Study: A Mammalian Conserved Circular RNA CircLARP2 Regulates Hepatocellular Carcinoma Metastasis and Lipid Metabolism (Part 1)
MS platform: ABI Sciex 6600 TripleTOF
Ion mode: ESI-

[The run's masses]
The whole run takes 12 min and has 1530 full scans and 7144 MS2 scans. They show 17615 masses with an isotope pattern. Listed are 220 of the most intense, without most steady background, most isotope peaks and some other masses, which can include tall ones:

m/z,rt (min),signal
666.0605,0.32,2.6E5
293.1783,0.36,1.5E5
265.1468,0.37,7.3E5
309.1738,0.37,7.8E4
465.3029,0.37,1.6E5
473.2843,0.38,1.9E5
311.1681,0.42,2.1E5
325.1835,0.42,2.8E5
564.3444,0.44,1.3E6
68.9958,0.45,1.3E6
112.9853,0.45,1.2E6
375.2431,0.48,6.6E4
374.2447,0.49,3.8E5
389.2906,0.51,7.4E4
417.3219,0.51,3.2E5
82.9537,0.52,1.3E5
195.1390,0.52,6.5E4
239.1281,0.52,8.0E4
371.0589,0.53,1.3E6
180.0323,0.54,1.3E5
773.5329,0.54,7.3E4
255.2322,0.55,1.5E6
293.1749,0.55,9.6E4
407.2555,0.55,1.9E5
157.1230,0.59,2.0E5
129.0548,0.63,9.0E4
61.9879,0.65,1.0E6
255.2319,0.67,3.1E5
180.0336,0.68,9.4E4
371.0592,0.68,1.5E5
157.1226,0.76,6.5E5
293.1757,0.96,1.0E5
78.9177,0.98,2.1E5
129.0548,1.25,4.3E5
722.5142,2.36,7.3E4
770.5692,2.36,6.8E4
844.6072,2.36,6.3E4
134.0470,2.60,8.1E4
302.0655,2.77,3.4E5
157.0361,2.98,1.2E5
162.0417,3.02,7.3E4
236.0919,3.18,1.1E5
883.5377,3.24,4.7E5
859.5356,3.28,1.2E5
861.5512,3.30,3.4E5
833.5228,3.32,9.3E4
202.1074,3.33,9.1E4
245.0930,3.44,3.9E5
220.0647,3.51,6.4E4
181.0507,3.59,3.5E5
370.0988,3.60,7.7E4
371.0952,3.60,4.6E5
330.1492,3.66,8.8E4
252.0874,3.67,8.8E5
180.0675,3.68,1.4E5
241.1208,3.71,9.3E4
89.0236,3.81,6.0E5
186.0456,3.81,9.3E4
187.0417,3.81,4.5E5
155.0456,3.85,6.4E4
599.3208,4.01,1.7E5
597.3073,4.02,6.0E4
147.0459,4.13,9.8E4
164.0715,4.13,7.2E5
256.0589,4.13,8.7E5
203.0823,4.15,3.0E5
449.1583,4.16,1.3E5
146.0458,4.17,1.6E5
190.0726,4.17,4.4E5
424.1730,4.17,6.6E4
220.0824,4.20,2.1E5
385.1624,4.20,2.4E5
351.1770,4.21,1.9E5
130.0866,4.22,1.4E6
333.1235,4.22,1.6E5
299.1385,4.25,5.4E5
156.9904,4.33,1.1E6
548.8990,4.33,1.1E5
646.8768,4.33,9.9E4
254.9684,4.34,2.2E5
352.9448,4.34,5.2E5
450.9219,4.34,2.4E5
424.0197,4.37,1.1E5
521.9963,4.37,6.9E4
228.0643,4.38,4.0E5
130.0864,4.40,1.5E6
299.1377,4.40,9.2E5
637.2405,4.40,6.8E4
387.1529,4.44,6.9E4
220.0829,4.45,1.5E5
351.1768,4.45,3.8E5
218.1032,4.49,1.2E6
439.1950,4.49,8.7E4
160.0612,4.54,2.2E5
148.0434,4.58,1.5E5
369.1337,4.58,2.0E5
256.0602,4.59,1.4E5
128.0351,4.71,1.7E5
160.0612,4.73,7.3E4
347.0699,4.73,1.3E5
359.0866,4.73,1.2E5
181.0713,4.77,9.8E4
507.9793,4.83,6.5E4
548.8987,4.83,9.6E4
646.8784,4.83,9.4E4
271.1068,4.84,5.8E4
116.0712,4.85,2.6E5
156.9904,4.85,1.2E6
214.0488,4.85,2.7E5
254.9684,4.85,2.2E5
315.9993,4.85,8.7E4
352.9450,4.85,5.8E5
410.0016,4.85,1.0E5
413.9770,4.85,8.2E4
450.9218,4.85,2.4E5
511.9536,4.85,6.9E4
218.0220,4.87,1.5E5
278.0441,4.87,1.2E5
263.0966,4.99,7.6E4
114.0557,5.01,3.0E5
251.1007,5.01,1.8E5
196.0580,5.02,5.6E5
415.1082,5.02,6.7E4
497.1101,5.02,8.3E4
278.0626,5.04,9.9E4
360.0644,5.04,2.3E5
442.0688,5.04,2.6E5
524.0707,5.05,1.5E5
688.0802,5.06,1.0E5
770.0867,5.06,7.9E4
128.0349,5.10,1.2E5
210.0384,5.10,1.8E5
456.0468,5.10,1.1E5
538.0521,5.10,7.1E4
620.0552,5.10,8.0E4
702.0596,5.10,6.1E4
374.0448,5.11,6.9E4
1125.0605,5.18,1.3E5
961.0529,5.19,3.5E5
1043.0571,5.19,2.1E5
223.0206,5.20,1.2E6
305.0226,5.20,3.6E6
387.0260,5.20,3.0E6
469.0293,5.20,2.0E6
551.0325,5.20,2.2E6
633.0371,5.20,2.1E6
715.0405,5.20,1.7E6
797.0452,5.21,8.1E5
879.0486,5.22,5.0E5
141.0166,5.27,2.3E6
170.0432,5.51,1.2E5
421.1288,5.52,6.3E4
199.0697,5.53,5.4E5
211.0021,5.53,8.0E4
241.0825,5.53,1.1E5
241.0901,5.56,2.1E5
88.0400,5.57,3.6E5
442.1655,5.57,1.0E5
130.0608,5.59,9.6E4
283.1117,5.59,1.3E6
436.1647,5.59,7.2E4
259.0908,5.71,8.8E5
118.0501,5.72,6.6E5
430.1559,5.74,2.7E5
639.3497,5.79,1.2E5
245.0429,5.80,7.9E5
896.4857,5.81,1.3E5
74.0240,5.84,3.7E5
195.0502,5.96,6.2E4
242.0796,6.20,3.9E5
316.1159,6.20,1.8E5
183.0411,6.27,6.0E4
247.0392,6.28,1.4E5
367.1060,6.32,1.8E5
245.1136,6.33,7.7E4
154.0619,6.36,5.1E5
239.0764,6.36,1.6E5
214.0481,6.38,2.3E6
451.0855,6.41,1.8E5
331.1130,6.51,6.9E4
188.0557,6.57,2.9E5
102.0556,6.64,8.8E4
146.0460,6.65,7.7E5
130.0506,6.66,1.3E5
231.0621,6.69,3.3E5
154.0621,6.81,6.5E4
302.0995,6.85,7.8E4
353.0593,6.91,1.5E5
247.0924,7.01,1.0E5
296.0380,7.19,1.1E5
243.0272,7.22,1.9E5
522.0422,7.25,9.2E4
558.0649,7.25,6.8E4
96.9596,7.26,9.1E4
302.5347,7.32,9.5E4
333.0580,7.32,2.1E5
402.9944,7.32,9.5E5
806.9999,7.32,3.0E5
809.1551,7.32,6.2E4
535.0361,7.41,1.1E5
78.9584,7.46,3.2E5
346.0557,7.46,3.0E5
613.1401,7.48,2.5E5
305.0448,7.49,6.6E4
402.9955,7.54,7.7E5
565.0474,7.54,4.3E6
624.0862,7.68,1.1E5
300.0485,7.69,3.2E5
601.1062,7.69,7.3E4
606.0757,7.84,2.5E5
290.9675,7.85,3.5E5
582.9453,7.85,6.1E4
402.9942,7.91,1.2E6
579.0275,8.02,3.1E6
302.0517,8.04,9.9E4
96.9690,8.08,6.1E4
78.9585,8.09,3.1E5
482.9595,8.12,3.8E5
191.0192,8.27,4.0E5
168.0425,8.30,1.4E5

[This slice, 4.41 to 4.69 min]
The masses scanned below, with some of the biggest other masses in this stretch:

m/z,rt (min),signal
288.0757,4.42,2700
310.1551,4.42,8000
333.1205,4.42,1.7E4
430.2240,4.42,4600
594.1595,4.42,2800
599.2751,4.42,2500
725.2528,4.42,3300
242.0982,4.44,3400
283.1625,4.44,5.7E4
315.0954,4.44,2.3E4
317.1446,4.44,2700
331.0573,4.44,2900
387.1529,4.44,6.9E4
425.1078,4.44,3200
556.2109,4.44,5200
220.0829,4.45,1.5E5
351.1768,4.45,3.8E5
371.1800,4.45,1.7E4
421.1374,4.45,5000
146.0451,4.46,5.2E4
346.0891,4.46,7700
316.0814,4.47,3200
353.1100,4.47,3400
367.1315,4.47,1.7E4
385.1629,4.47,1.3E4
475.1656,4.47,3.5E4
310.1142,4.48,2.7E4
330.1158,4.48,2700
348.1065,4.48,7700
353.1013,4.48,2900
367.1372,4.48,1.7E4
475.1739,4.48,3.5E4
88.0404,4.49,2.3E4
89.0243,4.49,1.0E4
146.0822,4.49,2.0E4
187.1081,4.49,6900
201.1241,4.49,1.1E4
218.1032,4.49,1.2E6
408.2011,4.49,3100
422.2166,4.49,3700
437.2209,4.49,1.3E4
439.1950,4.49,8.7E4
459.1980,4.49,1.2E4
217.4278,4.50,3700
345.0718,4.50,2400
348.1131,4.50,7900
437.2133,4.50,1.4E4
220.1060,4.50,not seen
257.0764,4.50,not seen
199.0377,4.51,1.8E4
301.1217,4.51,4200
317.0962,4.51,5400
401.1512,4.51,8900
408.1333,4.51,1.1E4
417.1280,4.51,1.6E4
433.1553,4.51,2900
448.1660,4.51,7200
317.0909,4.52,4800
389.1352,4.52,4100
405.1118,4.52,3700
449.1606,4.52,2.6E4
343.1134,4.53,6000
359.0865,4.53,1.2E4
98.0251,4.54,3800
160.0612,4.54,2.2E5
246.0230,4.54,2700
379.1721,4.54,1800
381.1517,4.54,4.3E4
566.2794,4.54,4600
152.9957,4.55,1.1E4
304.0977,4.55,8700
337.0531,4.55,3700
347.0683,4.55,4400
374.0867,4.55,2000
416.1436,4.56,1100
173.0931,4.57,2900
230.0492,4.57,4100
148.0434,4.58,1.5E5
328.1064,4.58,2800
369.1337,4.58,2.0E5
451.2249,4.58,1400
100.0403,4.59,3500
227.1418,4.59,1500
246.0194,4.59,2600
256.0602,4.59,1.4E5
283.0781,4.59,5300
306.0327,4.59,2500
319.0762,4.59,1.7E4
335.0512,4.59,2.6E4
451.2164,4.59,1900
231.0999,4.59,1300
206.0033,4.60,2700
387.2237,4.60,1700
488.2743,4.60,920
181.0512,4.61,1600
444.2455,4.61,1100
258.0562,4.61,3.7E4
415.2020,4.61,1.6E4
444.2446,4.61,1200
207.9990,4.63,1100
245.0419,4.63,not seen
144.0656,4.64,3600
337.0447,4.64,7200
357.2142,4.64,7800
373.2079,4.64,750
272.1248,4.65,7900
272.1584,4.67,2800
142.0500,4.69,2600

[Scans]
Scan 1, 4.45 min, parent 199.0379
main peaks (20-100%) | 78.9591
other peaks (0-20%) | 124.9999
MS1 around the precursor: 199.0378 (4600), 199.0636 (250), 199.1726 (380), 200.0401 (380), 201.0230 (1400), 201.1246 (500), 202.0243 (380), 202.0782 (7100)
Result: Ion C5H12O6P-, likely [M-H]- of C5H13O6P; structure open. A better scan would help confirm this. Confidence 0.92.
Fragment ions:
- m/z 124.9999 C2H6O4P- loss of C3H6O2
- m/z 78.9591 O3P-
Ranked candidates for C5H13O6P [M-H]-:
- 26% 2,3-dihydroxypropyl ethyl hydrogen phosphate, CCOP(=O)(O)OCC(O)CO
- 24% 1,3-dihydroxypropan-2-yl ethyl hydrogen phosphate, CCOP(=O)(O)OC(CO)CO
- 50% not listed

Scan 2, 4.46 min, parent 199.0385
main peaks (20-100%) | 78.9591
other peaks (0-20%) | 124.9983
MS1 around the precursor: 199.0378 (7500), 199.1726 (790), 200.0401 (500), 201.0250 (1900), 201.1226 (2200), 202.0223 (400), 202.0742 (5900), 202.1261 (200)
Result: Ion formula probably C5H12O6P-. Confidence 0.87.
Fragment ions:
- m/z 78.9591 O3P-

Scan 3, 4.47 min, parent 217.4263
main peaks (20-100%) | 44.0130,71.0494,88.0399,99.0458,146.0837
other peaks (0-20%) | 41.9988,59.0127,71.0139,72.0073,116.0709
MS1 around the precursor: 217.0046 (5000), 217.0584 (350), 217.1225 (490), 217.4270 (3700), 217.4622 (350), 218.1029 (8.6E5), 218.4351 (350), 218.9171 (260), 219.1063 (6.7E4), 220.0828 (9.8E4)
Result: No annotation. The spectrum may be mixed.

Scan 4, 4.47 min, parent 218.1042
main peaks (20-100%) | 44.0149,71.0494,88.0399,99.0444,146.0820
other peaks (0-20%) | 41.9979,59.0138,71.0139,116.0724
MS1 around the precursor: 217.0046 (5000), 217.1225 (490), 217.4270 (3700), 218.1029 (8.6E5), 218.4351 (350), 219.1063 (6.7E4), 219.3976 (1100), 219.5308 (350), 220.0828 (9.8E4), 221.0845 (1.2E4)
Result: C9H17NO5, seen as [M-H]-. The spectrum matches pantothenic acid, CC(C)(CO)C(O)C(=O)NCCC(=O)O (MSI level 2). Belongs to Organic oxygen compounds > Organooxygen compounds.
Fragment ions:
- m/z 146.0820 C6H12NO3- (piece *NC(=O)C(O)C(C)(C)CO)
- m/z 116.0724 C5H10NO2-
- m/z 99.0444 C5H7O2-
- m/z 88.0399 C3H6NO2-
- m/z 71.0494 C4H7O- (piece *C(C)(C)CO)
- m/z 71.0139 C3H3O2-
- m/z 59.0138 C2H3O2- acetate or sugar cross-ring ion
- m/z 44.0149 CH2NO-
- m/z 41.9979 CNO- cyanate

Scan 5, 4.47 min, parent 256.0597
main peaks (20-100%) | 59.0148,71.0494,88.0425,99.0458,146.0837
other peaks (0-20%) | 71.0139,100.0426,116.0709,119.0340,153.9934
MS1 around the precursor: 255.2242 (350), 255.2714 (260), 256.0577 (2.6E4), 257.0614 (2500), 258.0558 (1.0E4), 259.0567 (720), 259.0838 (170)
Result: Ion formula probably C8H15ClNO6-. A better scan would help confirm this.

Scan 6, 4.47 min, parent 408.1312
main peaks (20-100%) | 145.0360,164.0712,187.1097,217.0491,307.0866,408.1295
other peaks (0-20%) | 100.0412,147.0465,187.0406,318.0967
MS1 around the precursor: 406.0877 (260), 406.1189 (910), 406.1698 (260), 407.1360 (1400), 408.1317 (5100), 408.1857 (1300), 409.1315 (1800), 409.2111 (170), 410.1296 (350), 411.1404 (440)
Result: Low-mass fragments fit 100.0412 C4H6NO2-.

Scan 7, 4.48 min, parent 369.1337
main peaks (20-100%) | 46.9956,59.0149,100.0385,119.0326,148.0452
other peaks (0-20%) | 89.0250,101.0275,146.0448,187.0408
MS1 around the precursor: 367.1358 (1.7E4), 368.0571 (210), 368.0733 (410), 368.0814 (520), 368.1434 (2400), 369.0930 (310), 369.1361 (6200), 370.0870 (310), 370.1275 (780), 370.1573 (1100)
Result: Low-mass fragments fit 89.0250 C3H5O3-, 59.0149 C2H3O2-.

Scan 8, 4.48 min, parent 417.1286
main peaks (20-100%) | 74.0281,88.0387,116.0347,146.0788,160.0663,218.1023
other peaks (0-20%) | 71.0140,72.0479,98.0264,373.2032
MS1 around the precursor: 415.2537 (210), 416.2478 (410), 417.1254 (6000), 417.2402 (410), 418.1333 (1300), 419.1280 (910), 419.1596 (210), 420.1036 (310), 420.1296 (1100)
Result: Low-mass fragments fit 116.0347 C4H6NO3-, 71.0140 C3H3O2-.

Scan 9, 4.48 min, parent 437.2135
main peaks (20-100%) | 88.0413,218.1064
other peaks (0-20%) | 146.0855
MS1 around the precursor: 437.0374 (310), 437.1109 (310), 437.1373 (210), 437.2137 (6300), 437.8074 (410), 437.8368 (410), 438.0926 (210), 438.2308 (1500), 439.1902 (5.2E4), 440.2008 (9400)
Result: Appears at about the same time as scan 4, and together they fit one molecule, C9H17NO5, as [M-H]- there and [2M-H]- here. The ion is then C18H33N2O10-.
Fragment ions:
- m/z 218.1064 C12H14N2O2-•
- m/z 146.0855 C9H10N2-•
- m/z 88.0413 C3H6NO2-

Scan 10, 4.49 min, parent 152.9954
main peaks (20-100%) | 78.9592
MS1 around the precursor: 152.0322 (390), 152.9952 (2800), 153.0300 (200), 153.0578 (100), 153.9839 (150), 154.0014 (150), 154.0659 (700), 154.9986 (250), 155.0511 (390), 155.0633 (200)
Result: Ion formula probably C3H6O5P-. Confidence 0.86.
Fragment ions:
- m/z 78.9592 O3P- loss of C3H6O2

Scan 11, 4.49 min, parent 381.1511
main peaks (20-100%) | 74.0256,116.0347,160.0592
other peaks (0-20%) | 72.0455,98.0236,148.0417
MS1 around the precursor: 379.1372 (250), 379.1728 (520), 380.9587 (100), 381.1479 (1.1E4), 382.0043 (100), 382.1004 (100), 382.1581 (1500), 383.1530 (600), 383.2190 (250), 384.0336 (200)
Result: Ion formula probably C14H25N2O10-. Another ion of the same compound would help confirm this. Confidence 0.60.
Fragment ions:
- m/z 116.0347 C4H6NO3-
- m/z 98.0236 C4H4NO2-
- m/z 74.0256 C2H4NO2-
- m/z 72.0455 C3H6NO-

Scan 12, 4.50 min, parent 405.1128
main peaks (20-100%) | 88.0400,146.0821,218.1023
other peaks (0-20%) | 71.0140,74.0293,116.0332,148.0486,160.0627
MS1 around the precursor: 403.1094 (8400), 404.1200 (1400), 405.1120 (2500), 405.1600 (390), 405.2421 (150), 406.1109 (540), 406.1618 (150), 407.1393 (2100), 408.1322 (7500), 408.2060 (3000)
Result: Low-mass fragments fit 146.0821 C6H12NO3-, 88.0400 C3H6NO2-, 71.0140 C3H3O2-.

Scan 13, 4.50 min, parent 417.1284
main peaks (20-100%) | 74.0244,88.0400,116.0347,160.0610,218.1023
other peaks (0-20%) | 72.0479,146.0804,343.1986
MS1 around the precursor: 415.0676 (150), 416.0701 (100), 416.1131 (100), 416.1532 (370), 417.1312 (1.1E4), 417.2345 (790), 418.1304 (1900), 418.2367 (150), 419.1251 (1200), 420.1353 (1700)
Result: Low-mass fragments fit 116.0347 C4H6NO3-, 88.0400 C3H6NO2-, 74.0244 C2H4NO2-. Often a marker: 74.0244 (glycinate); isomers are possible. Candidate ion formulas, none certain: C15H21N4O10- 0.16.

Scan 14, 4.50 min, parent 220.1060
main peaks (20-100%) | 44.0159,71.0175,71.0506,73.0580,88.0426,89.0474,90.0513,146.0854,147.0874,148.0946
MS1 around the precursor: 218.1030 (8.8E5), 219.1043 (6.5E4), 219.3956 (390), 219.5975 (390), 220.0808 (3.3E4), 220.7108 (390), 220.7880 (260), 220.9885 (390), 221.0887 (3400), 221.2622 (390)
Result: No annotation.

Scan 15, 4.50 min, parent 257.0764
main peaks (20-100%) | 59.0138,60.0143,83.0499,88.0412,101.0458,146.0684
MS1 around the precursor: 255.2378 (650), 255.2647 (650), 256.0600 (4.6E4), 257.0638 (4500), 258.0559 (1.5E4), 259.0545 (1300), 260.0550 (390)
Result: Low-mass fragments fit 88.0412 C3H6NO2-, 59.0138 C2H3O2-. Candidate ion formulas, none certain: C10H13N2O6- 0.12.

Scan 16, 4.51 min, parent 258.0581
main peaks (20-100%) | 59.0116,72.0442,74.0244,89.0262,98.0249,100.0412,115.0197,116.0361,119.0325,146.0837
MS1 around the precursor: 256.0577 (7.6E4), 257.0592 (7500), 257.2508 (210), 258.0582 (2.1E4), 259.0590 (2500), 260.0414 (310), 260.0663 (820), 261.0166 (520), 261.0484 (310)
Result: Ion formula probably C8H15ClNO6-. What was isolated is the M+2 isotope of that ion. Confidence 0.83.

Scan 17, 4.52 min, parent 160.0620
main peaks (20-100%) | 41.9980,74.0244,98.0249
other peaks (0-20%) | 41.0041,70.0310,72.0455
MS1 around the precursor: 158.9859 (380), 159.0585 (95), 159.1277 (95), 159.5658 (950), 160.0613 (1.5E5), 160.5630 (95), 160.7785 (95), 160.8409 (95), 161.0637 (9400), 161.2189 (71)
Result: C6H11NO4, [M-H]-, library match (level 2). SMILES CC(=O)NC(C(=O)O)C(C)O Stereochemistry is not determined.
Fragment ions:
- m/z 98.0249 C4H4NO2- loss of C2H6O2
- m/z 74.0244 C2H4NO2- glycinate
- m/z 72.0455 C3H6NO- loss of C3H4O3
- m/z 70.0310 C3H4NO- loss of C3H6O3
- m/z 41.9980 CNO- cyanate
- m/z 41.0041 C2HO-

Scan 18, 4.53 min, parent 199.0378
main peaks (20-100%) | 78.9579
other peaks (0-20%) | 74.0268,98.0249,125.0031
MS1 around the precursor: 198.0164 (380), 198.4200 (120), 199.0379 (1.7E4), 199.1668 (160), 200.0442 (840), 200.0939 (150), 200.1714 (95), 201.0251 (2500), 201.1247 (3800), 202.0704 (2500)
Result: Reads as inorganic or metal-containing ion. A better scan would help confirm this. Confidence 0.77.

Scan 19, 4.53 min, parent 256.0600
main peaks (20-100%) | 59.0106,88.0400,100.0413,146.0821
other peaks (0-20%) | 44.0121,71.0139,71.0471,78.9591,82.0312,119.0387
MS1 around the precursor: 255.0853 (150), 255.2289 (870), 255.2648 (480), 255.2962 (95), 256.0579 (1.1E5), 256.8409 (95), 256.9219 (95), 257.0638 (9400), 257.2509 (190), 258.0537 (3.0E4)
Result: Tentatively N-acetylglucosamine, CC(=O)NC1C(O)OC(CO)C(O)C1O or a related isomer (C8H15NO6, [M+Cl]-). Confidence 0.55.
Fragment ions:
- m/z 146.0821 C6H12NO3-
- m/z 119.0387 C7H5NO-•
- m/z 100.0413 C4H6NO2-
- m/z 88.0400 C3H6NO2-
- m/z 78.9591 CClO2-
- m/z 71.0139 C3H3O2-
Ranked candidates:
- 35% N-acetylglucosamine, CC(=O)NC1C(O)OC(CO)C(O)C1O as [M+Cl]-
- 8% N-Acetyl-D-Mannosamine, CC(=O)NC(C=O)C(O)C(O)C(O)CO as [M+Cl]-
- 8% N-(2-chloroethyl)-2,3,4,5,6-pentahydroxyhexanamide, O=C(NCCCl)C(O)C(O)C(O)C(O)CO as [M-H]-
- 3% CC(=O)NC1C(O)OC(C(O)CO)C1O as [M+Cl]- (in silico)
- 46% not listed

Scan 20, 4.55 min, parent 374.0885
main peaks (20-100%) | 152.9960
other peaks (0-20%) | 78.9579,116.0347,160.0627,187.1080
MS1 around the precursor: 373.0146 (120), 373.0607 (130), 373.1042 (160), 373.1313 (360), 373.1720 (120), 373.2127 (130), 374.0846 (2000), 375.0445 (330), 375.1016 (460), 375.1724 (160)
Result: Low-mass fragments fit 116.0347 C4H6NO3-.

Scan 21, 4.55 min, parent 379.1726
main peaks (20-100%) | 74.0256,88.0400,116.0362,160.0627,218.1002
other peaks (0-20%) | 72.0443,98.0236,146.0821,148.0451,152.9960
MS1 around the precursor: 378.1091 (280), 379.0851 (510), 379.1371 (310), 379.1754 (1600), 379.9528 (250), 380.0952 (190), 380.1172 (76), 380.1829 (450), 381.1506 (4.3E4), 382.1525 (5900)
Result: Low-mass fragments fit 146.0821 C6H12NO3-, 88.0400 C3H6NO2-, 74.0256 C2H4NO2-, 72.0443 C3H6NO-. Often a marker: 74.0256 (glycinate); isomers are possible.

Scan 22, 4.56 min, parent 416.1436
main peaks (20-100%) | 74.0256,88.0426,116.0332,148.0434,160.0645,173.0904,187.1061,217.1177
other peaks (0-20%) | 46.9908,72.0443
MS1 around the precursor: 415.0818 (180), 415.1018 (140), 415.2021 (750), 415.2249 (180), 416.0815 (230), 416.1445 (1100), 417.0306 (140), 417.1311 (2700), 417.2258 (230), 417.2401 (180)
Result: Low-mass fragments fit 74.0256 C2H4NO2-, 72.0443 C3H6NO-. Often a marker: 74.0256 (glycinate); isomers are possible.

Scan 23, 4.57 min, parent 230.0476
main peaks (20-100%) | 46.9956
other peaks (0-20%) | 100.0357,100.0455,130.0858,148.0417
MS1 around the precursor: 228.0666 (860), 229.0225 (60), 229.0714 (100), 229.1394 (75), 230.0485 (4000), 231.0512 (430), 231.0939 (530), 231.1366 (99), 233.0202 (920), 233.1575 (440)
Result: Candidate ion formulas, none certain: C9H12NO4S- 0.43.

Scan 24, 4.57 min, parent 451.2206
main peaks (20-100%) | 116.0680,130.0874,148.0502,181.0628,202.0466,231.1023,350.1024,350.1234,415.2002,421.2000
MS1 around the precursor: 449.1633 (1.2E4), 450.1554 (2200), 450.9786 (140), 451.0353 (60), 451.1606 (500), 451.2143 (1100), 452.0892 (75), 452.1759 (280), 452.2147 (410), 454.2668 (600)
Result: Mass differences fit 2 H2O to 415.2002.

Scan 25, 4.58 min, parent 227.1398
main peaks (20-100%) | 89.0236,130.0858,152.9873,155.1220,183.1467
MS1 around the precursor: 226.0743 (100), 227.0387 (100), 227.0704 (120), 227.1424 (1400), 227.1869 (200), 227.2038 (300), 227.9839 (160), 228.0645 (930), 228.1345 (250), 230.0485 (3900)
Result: Ion C11H19N2O3-, likely [M-H]- of C11H20N2O3; structure open. Much of the strong signal is not assigned to this ion.

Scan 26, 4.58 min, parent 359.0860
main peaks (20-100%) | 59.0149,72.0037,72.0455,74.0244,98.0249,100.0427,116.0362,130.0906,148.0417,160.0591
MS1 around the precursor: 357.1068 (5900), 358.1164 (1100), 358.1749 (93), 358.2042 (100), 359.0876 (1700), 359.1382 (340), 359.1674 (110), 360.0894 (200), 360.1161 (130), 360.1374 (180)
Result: Low-mass fragments fit 98.0249 C4H4NO2-, 74.0244 C2H4NO2-, 72.0455 C3H6NO-, 59.0149 C2H3O2-. Often a marker: 74.0244 (glycinate); isomers are possible.

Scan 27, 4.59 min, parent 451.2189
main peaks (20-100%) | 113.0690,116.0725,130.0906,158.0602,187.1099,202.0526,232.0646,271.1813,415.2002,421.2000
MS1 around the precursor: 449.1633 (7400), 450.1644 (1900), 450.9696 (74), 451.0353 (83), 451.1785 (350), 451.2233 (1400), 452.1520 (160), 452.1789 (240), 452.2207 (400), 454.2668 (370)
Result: Low-mass fragments fit 116.0725 C5H10NO2-.

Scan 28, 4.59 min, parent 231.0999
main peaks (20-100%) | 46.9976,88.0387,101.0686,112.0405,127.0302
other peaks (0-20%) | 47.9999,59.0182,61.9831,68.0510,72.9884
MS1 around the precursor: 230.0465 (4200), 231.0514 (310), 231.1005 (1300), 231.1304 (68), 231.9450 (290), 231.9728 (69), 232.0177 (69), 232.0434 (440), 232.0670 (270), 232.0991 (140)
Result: Low-mass fragments fit 112.0405 C5H6NO2-, 68.0510 C4H6N-.

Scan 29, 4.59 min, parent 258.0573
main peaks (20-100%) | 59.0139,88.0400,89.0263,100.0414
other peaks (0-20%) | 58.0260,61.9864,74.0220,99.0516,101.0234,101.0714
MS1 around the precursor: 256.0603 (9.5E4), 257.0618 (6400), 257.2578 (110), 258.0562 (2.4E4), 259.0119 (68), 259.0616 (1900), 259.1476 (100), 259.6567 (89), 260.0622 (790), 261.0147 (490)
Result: Ion formula probably C8H15ClNO6-. What was isolated is the M+2 isotope of that ion. Confidence 0.66.

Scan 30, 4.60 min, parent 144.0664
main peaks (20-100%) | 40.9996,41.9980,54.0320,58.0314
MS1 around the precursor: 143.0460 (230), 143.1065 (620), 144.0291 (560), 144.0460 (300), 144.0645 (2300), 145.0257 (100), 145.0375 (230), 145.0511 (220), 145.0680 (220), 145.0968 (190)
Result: Ion C6H10NO3-, likely [M-H]- of C6H11NO3; structure open.

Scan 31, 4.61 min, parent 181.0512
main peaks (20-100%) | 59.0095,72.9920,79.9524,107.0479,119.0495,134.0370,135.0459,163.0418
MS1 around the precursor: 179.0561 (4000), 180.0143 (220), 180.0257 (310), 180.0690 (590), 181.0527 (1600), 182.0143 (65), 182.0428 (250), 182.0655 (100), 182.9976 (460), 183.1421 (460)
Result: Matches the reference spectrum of Hydroxyphenyllactic acid. Formula C9H10O4, ion [M-H]-, structure O=C(O)C(O)Cc1ccc(O)cc1. Alternative with the same formula: 4-Hydroxyphenyllactic acid (CC(O)(C(=O)O)c1ccc(O)cc1).
Fragment ions:
- m/z 135.0459 C8H7O2- loss of CH2O2
- m/z 134.0370 C8H6O2-•
- m/z 119.0495 C8H7O- loss of CH2O3
- m/z 72.9920 C2HO3-

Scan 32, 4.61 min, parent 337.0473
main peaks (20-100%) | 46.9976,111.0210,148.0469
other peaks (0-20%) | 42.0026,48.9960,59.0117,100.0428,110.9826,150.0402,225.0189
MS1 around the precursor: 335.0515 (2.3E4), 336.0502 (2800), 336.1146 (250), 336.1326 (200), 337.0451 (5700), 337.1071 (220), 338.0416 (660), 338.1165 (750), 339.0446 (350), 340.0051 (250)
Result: Ion formula probably C10H14N2O9P-. A better scan would help confirm this. Confidence 0.84.
Fragment ions:
- m/z 225.0189 C9H8NO4P-•
- m/z 150.0402 C4H8NO5-

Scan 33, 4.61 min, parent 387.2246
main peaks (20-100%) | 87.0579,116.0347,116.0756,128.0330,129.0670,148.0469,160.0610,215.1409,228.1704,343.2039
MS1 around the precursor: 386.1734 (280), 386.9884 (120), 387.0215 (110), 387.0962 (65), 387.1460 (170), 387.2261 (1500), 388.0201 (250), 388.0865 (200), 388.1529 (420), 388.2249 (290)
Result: Ion formula probably C17H31N4O6-.

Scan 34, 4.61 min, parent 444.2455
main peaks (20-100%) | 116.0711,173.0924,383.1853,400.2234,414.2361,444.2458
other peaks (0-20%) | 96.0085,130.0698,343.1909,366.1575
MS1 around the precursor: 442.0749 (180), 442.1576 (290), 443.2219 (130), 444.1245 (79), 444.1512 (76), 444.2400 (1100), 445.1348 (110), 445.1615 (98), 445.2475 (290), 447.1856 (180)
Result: Mass differences fit CH2O to 414.2361. Low-mass fragments fit 116.0711 C5H10NO2-.

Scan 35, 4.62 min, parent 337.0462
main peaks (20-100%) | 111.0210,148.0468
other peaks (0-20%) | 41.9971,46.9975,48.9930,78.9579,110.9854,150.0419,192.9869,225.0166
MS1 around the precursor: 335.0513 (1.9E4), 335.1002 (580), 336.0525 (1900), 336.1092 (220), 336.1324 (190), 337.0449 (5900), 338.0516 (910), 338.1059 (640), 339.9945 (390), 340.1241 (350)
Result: Ion formula probably C10H14N2O9P-. A better scan would help confirm this. Confidence 0.89.
Fragment ions:
- m/z 150.0419 C4H8NO5-
- m/z 110.9854 CH4O4P-
- m/z 78.9579 O3P-
Ranked candidates for C10H15N2O9P [M-H]-:
- 10% COC1C(O)C(COP(=O)(O)O)OC1n1ccc(=O)[nH]c1=O
- 90% not listed

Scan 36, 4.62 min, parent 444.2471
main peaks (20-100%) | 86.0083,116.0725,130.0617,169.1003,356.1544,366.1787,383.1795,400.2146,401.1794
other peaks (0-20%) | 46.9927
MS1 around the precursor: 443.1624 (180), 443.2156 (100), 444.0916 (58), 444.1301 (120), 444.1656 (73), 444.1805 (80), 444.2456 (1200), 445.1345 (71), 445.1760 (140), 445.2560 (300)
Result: Low-mass fragments fit 116.0725 C5H10NO2-.

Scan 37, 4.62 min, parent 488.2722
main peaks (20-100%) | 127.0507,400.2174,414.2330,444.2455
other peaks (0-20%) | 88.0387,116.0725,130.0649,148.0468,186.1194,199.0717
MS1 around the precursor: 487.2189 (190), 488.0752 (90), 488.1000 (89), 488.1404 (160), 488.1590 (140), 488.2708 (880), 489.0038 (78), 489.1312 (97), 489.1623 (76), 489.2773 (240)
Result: Low-mass fragments fit 116.0725 C5H10NO2-.

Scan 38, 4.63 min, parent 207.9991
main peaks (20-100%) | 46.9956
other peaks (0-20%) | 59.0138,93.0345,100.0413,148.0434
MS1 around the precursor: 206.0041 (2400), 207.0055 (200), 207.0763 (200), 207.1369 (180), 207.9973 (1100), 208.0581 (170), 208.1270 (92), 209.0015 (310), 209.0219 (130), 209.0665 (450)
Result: No annotation.

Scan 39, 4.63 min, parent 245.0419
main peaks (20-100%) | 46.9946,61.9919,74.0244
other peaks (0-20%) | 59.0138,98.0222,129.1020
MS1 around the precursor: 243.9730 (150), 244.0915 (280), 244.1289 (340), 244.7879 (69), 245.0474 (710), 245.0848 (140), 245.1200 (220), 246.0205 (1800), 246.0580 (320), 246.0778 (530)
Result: Ion formula probably C6H14O8P-. Another ion of the same compound would help confirm this. Confidence 0.61.
Fragment ions:
- m/z 59.0138 C2H3O2-

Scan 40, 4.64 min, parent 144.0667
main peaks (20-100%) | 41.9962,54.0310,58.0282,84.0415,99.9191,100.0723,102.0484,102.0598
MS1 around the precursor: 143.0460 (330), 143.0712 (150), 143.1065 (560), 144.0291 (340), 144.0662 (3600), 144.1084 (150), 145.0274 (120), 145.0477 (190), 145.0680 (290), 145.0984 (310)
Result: Ion C6H10NO3-, likely [M-H]- of C6H11NO3; structure open. Much of the strong signal is not assigned to this ion.

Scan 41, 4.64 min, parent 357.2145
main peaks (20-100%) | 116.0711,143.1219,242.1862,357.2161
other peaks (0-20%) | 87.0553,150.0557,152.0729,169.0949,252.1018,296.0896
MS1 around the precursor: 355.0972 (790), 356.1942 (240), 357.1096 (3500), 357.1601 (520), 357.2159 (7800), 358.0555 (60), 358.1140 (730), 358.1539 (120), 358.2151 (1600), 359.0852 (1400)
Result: Ion formula probably C16H29N4O5-. Confidence 0.57.
Fragment ions:
- m/z 357.2161 precursor
- m/z 252.1018 C13H16O5-•
- m/z 242.1862 C12H24N3O2-
- m/z 150.0557 C8H8NO2-
- m/z 116.0711 C5H10NO2-
- m/z 87.0553 C3H7N2O-

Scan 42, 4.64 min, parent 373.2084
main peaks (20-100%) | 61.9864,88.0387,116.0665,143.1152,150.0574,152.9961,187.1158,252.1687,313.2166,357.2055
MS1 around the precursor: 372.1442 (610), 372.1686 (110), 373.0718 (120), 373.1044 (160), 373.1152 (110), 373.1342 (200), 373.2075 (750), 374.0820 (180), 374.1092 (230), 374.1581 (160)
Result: No annotation. The spectrum may be mixed.

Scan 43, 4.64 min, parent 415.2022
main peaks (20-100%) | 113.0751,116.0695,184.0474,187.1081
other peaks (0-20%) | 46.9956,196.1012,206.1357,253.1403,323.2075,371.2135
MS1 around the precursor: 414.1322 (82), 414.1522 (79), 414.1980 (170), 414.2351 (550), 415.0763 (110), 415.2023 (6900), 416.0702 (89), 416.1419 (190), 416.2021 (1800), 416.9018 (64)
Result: Mass differences fit CO2 to 371.2135.

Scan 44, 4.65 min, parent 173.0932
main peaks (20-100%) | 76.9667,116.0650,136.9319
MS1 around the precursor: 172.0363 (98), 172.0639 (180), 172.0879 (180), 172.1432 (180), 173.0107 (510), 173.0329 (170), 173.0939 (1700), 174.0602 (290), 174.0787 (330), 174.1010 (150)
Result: Ion formula C7H13N2O3-; adduct and structure open. Much of the strong signal is not assigned to this ion.

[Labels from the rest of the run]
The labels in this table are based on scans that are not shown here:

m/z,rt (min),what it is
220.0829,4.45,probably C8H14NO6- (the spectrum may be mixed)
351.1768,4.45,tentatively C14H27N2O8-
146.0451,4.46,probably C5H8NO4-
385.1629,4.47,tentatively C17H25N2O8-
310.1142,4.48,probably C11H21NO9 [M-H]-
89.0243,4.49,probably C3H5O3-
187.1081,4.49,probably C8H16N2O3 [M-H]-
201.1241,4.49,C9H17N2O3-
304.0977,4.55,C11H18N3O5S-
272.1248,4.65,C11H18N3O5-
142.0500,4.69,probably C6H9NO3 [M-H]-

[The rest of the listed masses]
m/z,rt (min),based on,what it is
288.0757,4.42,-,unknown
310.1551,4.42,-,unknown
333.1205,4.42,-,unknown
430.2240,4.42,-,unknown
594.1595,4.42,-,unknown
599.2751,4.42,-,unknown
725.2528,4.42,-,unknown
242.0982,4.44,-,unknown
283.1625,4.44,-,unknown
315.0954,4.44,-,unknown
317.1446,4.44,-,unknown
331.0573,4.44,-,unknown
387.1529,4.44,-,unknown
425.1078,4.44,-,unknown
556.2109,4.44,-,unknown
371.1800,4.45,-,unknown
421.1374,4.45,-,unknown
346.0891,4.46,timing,probably [M+Cl]- of the molecule that gives 310.1142 (C11H21NO9)
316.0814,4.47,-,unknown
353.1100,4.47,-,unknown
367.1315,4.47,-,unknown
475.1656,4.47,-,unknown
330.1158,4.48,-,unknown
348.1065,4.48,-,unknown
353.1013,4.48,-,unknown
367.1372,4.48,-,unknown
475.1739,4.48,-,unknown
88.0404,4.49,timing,probably an in-source fragment of the molecule that gives 218.1032 (putatively pantothenic acid)
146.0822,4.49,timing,probably an in-source fragment of the molecule that gives 218.1032 (putatively pantothenic acid)
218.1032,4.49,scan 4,"putatively pantothenic acid, C9H17NO5 [M-H]-"
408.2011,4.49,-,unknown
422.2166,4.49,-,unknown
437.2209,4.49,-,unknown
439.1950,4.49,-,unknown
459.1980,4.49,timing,probably [2M+Na-2H]- of the molecule that gives 218.1032 (putatively pantothenic acid)
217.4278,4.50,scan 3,unknown
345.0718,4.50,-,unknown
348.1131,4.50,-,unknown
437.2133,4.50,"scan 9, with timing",probably [2M-H]- of the molecule that gives 218.1032 (putatively pantothenic acid)
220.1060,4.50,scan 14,unknown
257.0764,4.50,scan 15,unknown
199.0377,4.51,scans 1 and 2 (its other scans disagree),probably C5H13O6P [M-H]-
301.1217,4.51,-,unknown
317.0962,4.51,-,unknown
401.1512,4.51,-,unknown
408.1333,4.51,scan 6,unknown
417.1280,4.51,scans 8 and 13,unknown
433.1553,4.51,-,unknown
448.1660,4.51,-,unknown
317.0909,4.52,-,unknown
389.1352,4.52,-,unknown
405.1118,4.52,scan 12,unknown
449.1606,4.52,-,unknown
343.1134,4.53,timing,probably [2M+Na-2H]- of the molecule that gives 160.0612 (putatively CC(=O)NC(C(=O)O)C(C)O)
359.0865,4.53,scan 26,unknown
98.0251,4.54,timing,probably an in-source fragment of the molecule that gives 160.0612 (putatively CC(=O)NC(C(=O)O)C(C)O)
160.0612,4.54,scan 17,"putatively CC(=O)NC(C(=O)O)C(C)O, C6H11NO4 [M-H]-"
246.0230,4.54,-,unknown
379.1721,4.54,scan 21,unknown
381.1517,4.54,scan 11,tentatively C14H25N2O10-
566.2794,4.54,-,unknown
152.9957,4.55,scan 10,tentatively C3H6O5P-
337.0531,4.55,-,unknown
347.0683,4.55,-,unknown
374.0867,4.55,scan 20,unknown
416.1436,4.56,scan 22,unknown
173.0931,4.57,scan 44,probably C7H13N2O3- (the spectrum may be mixed)
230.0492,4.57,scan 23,unknown
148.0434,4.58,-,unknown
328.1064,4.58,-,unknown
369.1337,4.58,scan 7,unknown
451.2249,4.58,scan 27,unknown
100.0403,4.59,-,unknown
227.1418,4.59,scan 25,probably C11H20N2O3 [M-H]- (the spectrum may be mixed)
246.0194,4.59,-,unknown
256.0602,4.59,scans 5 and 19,"tentatively N-acetylglucosamine or an isomer, C8H15NO6 [M+Cl]-"
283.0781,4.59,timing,probably [M+NO3]- of the molecule that gives 256.0602 (tentatively N-acetylglucosamine or an isomer)
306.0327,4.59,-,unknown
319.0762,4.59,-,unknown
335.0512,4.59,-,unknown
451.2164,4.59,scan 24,unknown
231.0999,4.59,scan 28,unknown
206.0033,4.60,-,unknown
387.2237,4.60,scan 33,tentatively C17H31N4O6-
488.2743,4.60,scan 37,unknown
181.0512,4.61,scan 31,"putatively Hydroxyphenyllactic acid or an isomer, C9H10O4 [M-H]-"
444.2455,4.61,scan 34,unknown
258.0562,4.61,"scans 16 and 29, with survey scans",probably an isotope peak of 256.0579
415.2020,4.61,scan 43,unknown
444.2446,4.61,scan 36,unknown
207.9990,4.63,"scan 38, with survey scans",probably an isotope peak of 206.0033
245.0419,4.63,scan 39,"tentatively C6H14O8P- (not in the survey scan, so doubtful)"
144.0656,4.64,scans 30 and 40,probably C6H11NO3 [M-H]-
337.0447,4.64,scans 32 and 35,tentatively C10H14N2O9P-
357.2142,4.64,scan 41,tentatively C16H29N4O5-
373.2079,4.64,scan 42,unknown
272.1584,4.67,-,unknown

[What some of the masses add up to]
- At 4.48 min, 2 masses probably come from one molecule, C11H21NO9: 310.1142 [M-H]- and 346.0891 [M+Cl]-.
- At 4.49 min, 5 masses probably come from one molecule, putatively pantothenic acid (C9H17NO5): 218.1032 [M-H]-, 437.2133 [2M-H]-, 459.1980 [2M+Na-2H]-, 88.0404 fragment and 146.0822 fragment.
- At 4.54 min, 3 masses probably come from one molecule, putatively CC(=O)NC(C(=O)O)C(C)O (C6H11NO4): 160.0612 [M-H]-, 343.1134 [2M+Na-2H]- and 98.0251 fragment.
- At 4.59 min, 2 masses probably come from one molecule, tentatively N-acetylglucosamine or an isomer (C8H15NO6): 256.0602 [M+Cl]- and 283.0781 [M+NO3]-.